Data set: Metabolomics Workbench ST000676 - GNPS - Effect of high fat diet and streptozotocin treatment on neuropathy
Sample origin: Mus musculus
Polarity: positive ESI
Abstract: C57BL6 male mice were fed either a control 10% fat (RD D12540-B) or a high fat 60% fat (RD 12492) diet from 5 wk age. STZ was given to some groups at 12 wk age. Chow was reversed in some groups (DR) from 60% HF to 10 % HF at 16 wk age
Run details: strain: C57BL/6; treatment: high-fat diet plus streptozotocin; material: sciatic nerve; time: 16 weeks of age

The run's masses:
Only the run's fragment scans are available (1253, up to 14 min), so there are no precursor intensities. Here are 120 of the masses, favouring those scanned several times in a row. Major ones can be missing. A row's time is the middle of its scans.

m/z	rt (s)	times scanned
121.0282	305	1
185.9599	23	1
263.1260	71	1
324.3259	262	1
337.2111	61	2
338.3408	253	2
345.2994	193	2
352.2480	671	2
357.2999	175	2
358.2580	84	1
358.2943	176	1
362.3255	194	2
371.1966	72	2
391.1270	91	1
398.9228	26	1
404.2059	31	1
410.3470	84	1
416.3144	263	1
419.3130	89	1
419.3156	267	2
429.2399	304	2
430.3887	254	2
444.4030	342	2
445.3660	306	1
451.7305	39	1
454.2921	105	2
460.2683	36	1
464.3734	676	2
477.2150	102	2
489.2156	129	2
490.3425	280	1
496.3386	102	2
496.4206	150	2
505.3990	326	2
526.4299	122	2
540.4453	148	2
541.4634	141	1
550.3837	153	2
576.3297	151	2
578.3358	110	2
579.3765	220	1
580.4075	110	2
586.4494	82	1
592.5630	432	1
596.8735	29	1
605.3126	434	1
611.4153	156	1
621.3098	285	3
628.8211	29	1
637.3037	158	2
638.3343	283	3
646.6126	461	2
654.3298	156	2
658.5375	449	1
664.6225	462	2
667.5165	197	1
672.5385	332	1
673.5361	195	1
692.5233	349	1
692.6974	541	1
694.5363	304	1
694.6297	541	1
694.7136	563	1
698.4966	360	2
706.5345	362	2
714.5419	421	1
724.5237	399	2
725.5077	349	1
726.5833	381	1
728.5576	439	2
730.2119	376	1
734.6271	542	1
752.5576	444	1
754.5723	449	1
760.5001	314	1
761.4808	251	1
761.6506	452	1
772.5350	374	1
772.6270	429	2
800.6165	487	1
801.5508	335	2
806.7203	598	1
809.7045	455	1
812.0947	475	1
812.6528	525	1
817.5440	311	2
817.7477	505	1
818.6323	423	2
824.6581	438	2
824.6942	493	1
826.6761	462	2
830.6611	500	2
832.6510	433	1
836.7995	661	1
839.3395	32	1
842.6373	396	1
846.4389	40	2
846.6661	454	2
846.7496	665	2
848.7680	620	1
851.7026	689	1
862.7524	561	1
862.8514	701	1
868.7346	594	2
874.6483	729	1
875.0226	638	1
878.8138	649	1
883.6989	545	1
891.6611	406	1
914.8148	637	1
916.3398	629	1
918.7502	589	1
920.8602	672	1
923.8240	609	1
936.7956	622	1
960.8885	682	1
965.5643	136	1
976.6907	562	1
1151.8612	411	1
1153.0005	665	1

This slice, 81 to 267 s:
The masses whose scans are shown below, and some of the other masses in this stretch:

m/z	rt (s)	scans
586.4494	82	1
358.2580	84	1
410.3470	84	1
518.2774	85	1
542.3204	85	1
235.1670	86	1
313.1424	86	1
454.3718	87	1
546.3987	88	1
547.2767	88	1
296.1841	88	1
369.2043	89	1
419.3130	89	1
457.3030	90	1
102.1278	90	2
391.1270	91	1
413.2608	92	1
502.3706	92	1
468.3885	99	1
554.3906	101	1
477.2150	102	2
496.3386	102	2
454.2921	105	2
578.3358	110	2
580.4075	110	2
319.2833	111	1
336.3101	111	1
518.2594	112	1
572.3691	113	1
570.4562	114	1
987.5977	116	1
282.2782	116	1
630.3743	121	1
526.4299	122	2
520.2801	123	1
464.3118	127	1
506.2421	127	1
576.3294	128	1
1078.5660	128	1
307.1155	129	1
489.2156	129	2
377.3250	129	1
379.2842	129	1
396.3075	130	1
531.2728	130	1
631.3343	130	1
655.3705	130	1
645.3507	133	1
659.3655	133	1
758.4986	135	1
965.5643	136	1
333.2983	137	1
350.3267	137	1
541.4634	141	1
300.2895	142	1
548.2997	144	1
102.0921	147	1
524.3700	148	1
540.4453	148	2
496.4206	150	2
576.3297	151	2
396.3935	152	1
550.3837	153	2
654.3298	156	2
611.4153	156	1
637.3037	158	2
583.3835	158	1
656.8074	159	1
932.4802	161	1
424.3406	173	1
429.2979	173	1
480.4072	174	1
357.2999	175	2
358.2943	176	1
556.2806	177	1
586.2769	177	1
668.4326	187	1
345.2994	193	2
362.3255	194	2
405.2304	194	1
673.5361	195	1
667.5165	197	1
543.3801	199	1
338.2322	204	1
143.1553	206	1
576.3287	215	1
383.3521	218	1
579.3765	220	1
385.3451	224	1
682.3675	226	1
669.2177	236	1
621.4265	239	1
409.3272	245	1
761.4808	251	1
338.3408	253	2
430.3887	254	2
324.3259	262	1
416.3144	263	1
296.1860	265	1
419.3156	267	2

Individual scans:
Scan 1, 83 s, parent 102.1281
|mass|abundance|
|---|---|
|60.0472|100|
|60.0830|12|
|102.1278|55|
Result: Ion formula probably C6H16N+.

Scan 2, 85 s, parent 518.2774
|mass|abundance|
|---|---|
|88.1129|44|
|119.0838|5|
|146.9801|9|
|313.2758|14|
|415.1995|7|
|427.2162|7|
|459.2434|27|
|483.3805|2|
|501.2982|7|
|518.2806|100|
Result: Precursor loses C3H9NO2 to 427.2162. Low-mass fragments fit 88.1129 C5H14N+.

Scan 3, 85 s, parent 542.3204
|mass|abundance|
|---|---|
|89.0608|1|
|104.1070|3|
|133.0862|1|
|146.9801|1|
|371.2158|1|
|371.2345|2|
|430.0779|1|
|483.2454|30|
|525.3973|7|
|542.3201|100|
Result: C26H50NNaO7P+; most likely C26H50NO7P as [M+Na]+. No structure assigned. Class: Glycerophospholipids.
Peak formulas, by exact mass:
542.3201 precursor
483.2454 C23H41NaO7P+ (C3H9N lost)
371.2345 C20H36O4P+ (C6H14NNaO3 lost)
104.1070 C5H14NO+

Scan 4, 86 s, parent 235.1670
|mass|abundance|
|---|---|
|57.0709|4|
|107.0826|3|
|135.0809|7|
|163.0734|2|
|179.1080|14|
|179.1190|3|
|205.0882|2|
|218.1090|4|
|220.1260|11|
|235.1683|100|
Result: Ion formula probably C15H23O2+. This spectrum alone may not be enough to confirm it.

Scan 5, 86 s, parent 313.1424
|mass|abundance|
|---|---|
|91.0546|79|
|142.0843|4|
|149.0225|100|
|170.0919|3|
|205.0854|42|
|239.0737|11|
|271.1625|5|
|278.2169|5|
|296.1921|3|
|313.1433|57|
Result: Ion formula probably C19H21O4+. This spectrum alone may not be enough to confirm it.
Peak formulas, by exact mass:
313.1433 precursor
205.0854 C12H13O3+ (C7H8O lost)
149.0225 C8H5O3+ (C11H16O lost)
91.0546 C7H7+
Chance of each structure for C19H20O4 [M+H]+:
Benzyl butyl phthalate, CCCCOC(=O)c1ccccc1C(=O)OCc1ccccc1: 56%
something else: 44%

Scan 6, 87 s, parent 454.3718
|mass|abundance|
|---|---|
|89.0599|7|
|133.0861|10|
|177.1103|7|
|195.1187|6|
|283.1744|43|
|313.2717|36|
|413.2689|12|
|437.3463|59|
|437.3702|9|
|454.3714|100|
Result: Precursor loses NH3 to 437.3463. Low-mass fragments fit 133.0861 C6H13O3+, 89.0599 C4H9O2+. Commonly read as 133.0861 (polyethylene glycol unit), though other structures fit.

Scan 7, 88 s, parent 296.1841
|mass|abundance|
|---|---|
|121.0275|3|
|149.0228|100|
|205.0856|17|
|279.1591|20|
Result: [M+NH4]+ of C16H22O4; probably Dibutyl phthalate, CCCCOC(=O)c1ccccc1C(=O)OCCCC or a near isomer. Class: Benzene and substituted derivatives.
Peak formulas, by exact mass:
279.1591 C16H23O4+ (NH3 lost)
149.0228 C8H5O3+
Chance of each structure for C16H22O4 [M+NH4]+:
Dibutyl phthalate, CCCCOC(=O)c1ccccc1C(=O)OCCCC: 45%
Diisobutyl phthalate, CC(C)COC(=O)c1ccccc1C(=O)OCC(C)C: 3%
something else: 52%

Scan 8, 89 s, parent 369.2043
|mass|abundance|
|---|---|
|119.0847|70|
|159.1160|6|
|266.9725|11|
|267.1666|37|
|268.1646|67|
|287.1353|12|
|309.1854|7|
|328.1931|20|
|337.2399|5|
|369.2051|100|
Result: Low-mass fragments fit 159.1160 C12H15+, 119.0847 C9H11+.

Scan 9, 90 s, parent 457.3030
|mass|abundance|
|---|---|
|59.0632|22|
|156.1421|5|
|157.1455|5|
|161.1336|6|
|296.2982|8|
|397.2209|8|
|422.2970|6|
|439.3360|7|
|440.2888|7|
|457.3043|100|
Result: Not annotated.

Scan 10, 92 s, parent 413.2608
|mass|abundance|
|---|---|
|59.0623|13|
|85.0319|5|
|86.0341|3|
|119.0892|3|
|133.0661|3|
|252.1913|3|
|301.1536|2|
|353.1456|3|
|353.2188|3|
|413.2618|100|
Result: Unassigned.

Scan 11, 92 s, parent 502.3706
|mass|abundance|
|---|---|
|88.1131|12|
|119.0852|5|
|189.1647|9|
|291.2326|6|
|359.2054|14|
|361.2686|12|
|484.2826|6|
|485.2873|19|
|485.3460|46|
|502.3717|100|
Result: C27H52NO7+; most likely C27H48O7 as [M+NH4]+. No structure assigned. A better scan would help confirm this.
Peak formulas, by exact mass:
502.3717 precursor
485.3460 C27H49O7+ (NH3 lost)
359.2054 C18H31O7+ (C9H21N lost)
119.0852 C9H11+
Chance of each structure for C27H48O7 [M+NH4]+:
CCCCCCC(C)(C)c1ccc(OCCOCCOCCOCCOCCOCCO)cc1: 11%
CCCCCCCCCc1ccc(OCCOCCOCCOCCOCCOCCO)cc1: 10%
something else: 79%

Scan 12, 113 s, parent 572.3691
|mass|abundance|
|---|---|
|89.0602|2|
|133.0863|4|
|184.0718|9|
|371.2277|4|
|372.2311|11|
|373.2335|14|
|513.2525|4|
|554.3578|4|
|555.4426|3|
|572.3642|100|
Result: Precursor loses H2O to 554.3578. Low-mass fragments fit 133.0863 C6H13O3+, 89.0602 C4H9O2+. Commonly read as 133.0863 (polyethylene glycol unit), 89.0602 (polyethylene glycol unit), though other structures fit. Tentative formulas, best first: C28H56NNaO7P+, score 0.09.

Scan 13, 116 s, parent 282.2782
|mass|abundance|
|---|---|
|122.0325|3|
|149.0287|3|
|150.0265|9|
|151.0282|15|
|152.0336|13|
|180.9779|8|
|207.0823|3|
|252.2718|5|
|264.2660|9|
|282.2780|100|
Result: Ion formula probably C18H36NO+.

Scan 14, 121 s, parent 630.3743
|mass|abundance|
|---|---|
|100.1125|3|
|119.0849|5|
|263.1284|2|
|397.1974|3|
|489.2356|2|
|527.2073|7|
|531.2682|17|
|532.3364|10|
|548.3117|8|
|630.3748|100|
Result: Low-mass fragments fit 119.0849 C9H11+, 100.1125 C6H14N+.

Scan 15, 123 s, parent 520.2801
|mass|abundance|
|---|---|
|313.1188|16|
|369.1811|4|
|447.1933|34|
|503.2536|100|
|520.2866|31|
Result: Precursor loses NH3 to 503.2536. Tentative formulas, best first: C25H43N3NaO5S+, score 0.12.

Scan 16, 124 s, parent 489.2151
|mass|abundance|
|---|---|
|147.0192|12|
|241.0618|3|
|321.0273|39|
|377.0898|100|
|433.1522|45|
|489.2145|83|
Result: Ion formula probably C23H39O7P2+. Another ion of the same compound would help confirm this.
Peak formulas, by exact mass:
489.2145 precursor
433.1522 C19H31O7P2+ (C4H8 lost)
377.0898 C15H23O7P2+ (C8H16 lost)
321.0273 C11H15O7P2+ (C12H24 lost)

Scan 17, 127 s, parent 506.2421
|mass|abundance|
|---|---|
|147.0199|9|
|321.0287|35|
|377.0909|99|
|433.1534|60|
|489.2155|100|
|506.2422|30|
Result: C23H42NO7P2+; most likely C23H38O7P2 as [M+NH4]+. No structure assigned.
Peak formulas, by exact mass:
506.2422 precursor
489.2155 C23H39O7P2+ (NH3 lost)
433.1534 C19H31O7P2+ (C4H11N lost)
377.0909 C15H23O7P2+ (C8H19N lost)
321.0287 C11H15O7P2+ (C12H27N lost)
147.0199 C5H8O3P+
Chance of each structure for C23H38O7P2 [M+NH4]+:
CC(C)(C)c1cc(C(C)(C)C)c(OP2OCC3(CO2)COP(=O)(O)OC3)c(C(C)(C)C)c1 (in silico): 18%
something else: 82%

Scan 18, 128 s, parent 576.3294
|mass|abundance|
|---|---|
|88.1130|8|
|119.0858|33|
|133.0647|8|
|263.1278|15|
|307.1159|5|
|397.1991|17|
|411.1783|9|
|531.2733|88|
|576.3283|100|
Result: Precursor loses C2H7N to 531.2733. Low-mass fragments fit 119.0858 C9H11+. Tentative formulas, best first: C35H46NO6+, score 0.31; C28H51NO9P+, score 0.24.

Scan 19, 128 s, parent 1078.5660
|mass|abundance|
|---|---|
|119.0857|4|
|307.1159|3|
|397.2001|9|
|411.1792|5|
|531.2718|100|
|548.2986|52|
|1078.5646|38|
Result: Ion formula probably C66H80NO12+. Another ion of the same compound would help confirm this. Some main peaks are unassigned, so the spectrum may be mixed.

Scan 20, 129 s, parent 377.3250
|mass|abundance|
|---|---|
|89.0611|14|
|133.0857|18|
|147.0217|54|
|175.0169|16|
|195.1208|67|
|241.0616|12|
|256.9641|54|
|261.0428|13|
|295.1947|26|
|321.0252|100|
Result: Ion formula probably C21H45O5+.

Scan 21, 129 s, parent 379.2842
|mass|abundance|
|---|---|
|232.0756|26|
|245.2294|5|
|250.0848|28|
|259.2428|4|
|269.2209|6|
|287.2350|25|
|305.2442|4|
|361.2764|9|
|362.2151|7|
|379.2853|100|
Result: The ion is C23H39O4+. A better scan would help confirm this.

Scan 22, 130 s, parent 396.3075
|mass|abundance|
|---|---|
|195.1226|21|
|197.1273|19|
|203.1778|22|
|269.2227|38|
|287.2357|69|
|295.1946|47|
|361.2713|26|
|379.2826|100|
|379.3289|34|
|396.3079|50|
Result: A weak lead: MG 20:4, C23H38O4, [M+NH4]+.
Peak formulas, by exact mass:
396.3079 precursor
379.2826 C23H39O4+ (NH3 lost)
361.2713 C23H37O3+ (H2O + NH3 lost)
287.2357 C20H31O+

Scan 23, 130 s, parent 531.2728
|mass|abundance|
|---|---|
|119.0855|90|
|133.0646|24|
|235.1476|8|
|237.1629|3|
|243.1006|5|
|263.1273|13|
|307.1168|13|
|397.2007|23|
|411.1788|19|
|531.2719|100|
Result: Ion formula probably C33H39O6+. Another ion of the same compound would help confirm this.
Peak formulas, by exact mass:
531.2719 precursor
411.1788 C24H27O6+ (C9H12 lost)
397.2007 C24H29O5+ (C9H10O lost)
307.1168 C16H19O6+
263.1273 C15H19O4+
243.1006 C15H15O3+
235.1476 C18H19+
133.0646 C9H9O+
119.0855 C9H11+

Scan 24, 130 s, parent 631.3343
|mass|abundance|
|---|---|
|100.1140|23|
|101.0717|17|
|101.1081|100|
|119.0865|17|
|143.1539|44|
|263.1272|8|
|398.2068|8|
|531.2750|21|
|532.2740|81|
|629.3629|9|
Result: Low-mass fragments fit 143.1539 C8H19N2+, 101.1081 C5H13N2+, 101.0717 C4H9N2O+.

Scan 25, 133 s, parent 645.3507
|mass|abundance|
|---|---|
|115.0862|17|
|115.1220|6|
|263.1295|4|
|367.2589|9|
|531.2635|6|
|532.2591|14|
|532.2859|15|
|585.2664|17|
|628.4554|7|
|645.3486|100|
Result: Low-mass fragments fit 115.1220 C6H15N2+, 115.0862 C5H11N2O+.

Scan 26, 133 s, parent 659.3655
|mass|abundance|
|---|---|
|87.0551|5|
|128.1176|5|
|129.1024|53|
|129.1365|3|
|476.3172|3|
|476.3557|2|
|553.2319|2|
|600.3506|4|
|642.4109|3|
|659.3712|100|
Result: Low-mass fragments fit 129.1024 C6H13N2O+, 128.1176 C6H14N3+, 87.0551 C3H7N2O+.

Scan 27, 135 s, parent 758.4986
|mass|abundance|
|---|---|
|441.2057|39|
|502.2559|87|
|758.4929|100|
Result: Tentative formulas, best first: C40H73NO10P+, score 0.11.

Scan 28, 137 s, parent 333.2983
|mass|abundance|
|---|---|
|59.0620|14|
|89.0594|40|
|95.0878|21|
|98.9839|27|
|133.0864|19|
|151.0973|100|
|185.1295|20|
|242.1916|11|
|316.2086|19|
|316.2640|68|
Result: The ion is C19H41O4+. Another ion of the same compound would help confirm this.

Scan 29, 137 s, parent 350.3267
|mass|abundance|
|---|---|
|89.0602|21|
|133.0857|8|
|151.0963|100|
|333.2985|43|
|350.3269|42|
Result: Tentatively 2-[2-(2-tridecoxyethoxy)ethoxy]ethanol, CCCCCCCCCCCCCOCCOCCOCCO or a related isomer (C19H40O4, [M+NH4]+). Class: Organooxygen compounds.
Peak formulas, by exact mass:
350.3269 precursor
333.2985 C19H41O4+ (NH3 lost)
151.0963 C6H15O4+ (C13H29N lost)

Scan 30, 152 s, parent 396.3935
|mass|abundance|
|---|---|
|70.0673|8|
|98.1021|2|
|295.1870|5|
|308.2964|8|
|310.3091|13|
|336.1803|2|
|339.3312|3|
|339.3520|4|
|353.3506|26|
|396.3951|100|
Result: Tentative formulas, best first: C24H50N3O+, score 0.09.

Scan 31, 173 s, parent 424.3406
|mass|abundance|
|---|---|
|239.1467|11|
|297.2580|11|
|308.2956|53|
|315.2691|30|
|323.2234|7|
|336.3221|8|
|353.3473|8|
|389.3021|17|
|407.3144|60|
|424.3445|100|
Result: The ion is C25H46NO4+.
Peak formulas, by exact mass:
424.3445 precursor
407.3144 C25H43O4+ (NH3 lost)
389.3021 C25H41O3+ (H2O + NH3 lost)
315.2691 C22H35O+
308.2956 C20H38NO+ (C5H8O3 lost)
297.2580 C22H33+

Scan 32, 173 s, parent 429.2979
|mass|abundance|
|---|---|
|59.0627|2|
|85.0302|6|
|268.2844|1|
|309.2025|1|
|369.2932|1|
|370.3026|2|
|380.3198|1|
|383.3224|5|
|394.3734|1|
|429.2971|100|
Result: Ion formula probably C25H42NaO4+. Another ion of the same compound would help confirm this.

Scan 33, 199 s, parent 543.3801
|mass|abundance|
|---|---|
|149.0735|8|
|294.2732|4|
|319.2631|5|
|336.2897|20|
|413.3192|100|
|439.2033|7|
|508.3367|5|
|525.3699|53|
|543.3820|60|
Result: C29H55N2O5S+; most likely C29H54N2O5S as [M+H]+. No structure assigned. Class: Fatty Acyls.
Peak formulas, by exact mass:
543.3820 precursor
525.3699 C29H53N2O4S+ (H2O lost)
413.3192 C23H45N2O2S+ (C6H10O3 lost)
336.2897 C21H38NO2+
319.2631 C21H35O2+
149.0735 C5H13N2OS+
Chance of each structure for C29H54N2O5S [M+H]+:
CCCCCCCCC=CCCCCCCCC(=O)SCCNC(=O)CCNC(=O)C(O)C(C)(C)CO (in silico): 17%
something else: 83%

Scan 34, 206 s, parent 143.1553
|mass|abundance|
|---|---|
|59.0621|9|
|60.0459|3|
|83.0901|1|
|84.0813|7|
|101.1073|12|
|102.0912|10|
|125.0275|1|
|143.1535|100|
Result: Precursor loses C3H9N to 84.0813. Low-mass fragments fit 101.1073 C5H13N2+, 84.0813 C5H10N+. Commonly read as 84.0813 (lysine or pipecolate immonium), though other structures fit.

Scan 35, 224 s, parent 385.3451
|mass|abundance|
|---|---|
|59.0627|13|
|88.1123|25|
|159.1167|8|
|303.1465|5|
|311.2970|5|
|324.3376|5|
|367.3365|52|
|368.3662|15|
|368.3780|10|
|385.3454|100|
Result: Ion formula probably C27H45O+.

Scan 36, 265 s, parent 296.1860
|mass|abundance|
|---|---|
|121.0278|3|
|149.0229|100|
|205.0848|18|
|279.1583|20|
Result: [M+NH4]+ of C16H22O4; probably Dibutyl phthalate, CCCCOC(=O)c1ccccc1C(=O)OCCCC or a near isomer. Class: Benzene and substituted derivatives.
Peak formulas, by exact mass:
279.1583 C16H23O4+ (NH3 lost)
149.0229 C8H5O3+
Chance of each structure for C16H22O4 [M+NH4]+:
Dibutyl phthalate, CCCCOC(=O)c1ccccc1C(=O)OCCCC: 45%
Diisobutyl phthalate, CC(C)COC(=O)c1ccccc1C(=O)OCC(C)C: 3%
something else: 52%

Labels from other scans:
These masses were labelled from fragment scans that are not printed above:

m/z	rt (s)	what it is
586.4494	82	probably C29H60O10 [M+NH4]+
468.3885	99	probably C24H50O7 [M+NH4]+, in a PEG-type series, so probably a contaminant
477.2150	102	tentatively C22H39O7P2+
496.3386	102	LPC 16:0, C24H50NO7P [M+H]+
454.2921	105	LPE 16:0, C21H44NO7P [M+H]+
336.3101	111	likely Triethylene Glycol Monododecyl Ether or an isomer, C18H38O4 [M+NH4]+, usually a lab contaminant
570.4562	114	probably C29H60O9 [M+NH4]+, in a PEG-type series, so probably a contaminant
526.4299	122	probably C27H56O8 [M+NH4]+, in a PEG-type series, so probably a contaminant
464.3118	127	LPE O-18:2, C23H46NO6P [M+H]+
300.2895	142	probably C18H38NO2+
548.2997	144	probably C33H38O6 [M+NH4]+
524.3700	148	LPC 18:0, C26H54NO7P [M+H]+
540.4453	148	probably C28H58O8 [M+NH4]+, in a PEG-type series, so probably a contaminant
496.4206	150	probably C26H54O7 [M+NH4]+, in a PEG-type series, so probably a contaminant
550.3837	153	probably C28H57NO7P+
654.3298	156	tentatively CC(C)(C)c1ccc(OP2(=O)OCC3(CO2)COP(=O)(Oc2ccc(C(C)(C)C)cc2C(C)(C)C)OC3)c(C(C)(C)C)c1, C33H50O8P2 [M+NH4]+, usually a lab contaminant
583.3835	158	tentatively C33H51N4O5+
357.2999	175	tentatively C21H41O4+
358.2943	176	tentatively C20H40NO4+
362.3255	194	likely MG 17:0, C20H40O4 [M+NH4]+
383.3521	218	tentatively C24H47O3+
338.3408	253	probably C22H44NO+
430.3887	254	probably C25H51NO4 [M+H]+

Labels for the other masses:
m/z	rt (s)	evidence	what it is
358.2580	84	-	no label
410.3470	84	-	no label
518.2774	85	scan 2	no label
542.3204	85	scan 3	probably C26H50NO7P [M+Na]+
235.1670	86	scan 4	tentatively C15H23O2+
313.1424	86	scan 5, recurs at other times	tentatively C19H21O4+ (perhaps background, or a peak's tail)
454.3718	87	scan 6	no label
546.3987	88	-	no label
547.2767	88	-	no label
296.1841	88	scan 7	likely Dibutyl phthalate or an isomer, C16H22O4 [M+NH4]+, usually a lab contaminant
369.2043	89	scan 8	no label
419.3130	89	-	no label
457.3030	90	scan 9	no label
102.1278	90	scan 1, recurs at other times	tentatively C6H16N+ (perhaps background, or a peak's tail)
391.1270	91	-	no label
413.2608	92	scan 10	no label
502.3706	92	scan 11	probably C27H48O7 [M+NH4]+
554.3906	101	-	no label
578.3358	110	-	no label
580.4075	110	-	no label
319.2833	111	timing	probably [M+H]+ of the molecule that gives 336.3101 (likely Triethylene Glycol Monododecyl Ether or an isomer), usually a lab contaminant
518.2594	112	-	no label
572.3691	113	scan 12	no label
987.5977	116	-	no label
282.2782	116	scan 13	tentatively C18H36NO+
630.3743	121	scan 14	no label
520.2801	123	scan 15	no label
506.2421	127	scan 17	probably C23H38O7P2 [M+NH4]+
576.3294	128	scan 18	no label
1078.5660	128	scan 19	tentatively C66H80NO12+ (the spectrum may be mixed)
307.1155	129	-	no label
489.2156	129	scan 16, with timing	probably [M+H]+ of the molecule that gives 506.2421 (C23H38O7P2)
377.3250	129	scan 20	tentatively C21H45O5+
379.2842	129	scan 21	probably C23H39O4+
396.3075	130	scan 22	tentatively MG 20:4, C23H38O4 [M+NH4]+
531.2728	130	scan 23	tentatively C33H39O6+
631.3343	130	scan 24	no label
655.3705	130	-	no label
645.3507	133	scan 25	no label
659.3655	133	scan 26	no label
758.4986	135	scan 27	no label
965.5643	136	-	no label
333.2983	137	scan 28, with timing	probably [M+H]+ of the molecule that gives 350.3267 (tentatively 2-[2-(2-tridecoxyethoxy)ethoxy]ethanol or an isomer), usually a lab contaminant
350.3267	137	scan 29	tentatively 2-[2-(2-tridecoxyethoxy)ethoxy]ethanol or an isomer, C19H40O4 [M+NH4]+, usually a lab contaminant
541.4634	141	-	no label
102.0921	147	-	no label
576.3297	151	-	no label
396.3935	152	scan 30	no label
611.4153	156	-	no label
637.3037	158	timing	probably [M+H]+ of the molecule that gives 654.3298 (C33H50O8P2), usually a lab contaminant
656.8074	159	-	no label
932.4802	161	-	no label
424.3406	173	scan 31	C25H46NO4+
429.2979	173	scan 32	tentatively C25H42NaO4+
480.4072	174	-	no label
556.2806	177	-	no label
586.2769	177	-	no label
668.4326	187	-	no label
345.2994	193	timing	probably [M+H]+ of the molecule that gives 362.3255 (likely MG 17:0)
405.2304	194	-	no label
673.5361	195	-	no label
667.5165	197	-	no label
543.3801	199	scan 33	probably C29H54N2O5S [M+H]+
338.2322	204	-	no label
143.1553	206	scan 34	no label
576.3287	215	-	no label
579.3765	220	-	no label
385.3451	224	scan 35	tentatively C27H45O+
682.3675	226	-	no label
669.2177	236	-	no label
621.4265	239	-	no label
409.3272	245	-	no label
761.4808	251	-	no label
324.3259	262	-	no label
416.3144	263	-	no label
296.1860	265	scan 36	likely Dibutyl phthalate or an isomer, C16H22O4 [M+NH4]+, usually a lab contaminant
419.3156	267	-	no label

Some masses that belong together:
- At 111 s, 2 masses probably come from one molecule, likely Triethylene Glycol Monododecyl Ether or an isomer (C18H38O4), usually a lab contaminant: 336.3101 [M+NH4]+ and 319.2833 [M+H]+.
- At 127 s, 2 masses probably come from one molecule, C23H38O7P2: 506.2421 [M+NH4]+ and 489.2156 [M+H]+.
- At 137 s, 2 masses probably come from one molecule, tentatively 2-[2-(2-tridecoxyethoxy)ethoxy]ethanol or an isomer (C19H40O4), usually a lab contaminant: 350.3267 [M+NH4]+ and 333.2983 [M+H]+.
- At 156 s, 2 masses probably come from one molecule, tentatively CC(C)(C)c1ccc(OP2(=O)OCC3(CO2)COP(=O)(Oc2ccc(C(C)(C)C)cc2C(C)(C)C)OC3)c(C(C)(C)C)c1 (C33H50O8P2), usually a lab contaminant: 654.3298 [M+NH4]+ and 637.3037 [M+H]+.
- At 194 s, 2 masses probably come from one molecule, likely MG 17:0 (C20H40O4): 362.3255 [M+NH4]+ and 345.2994 [M+H]+.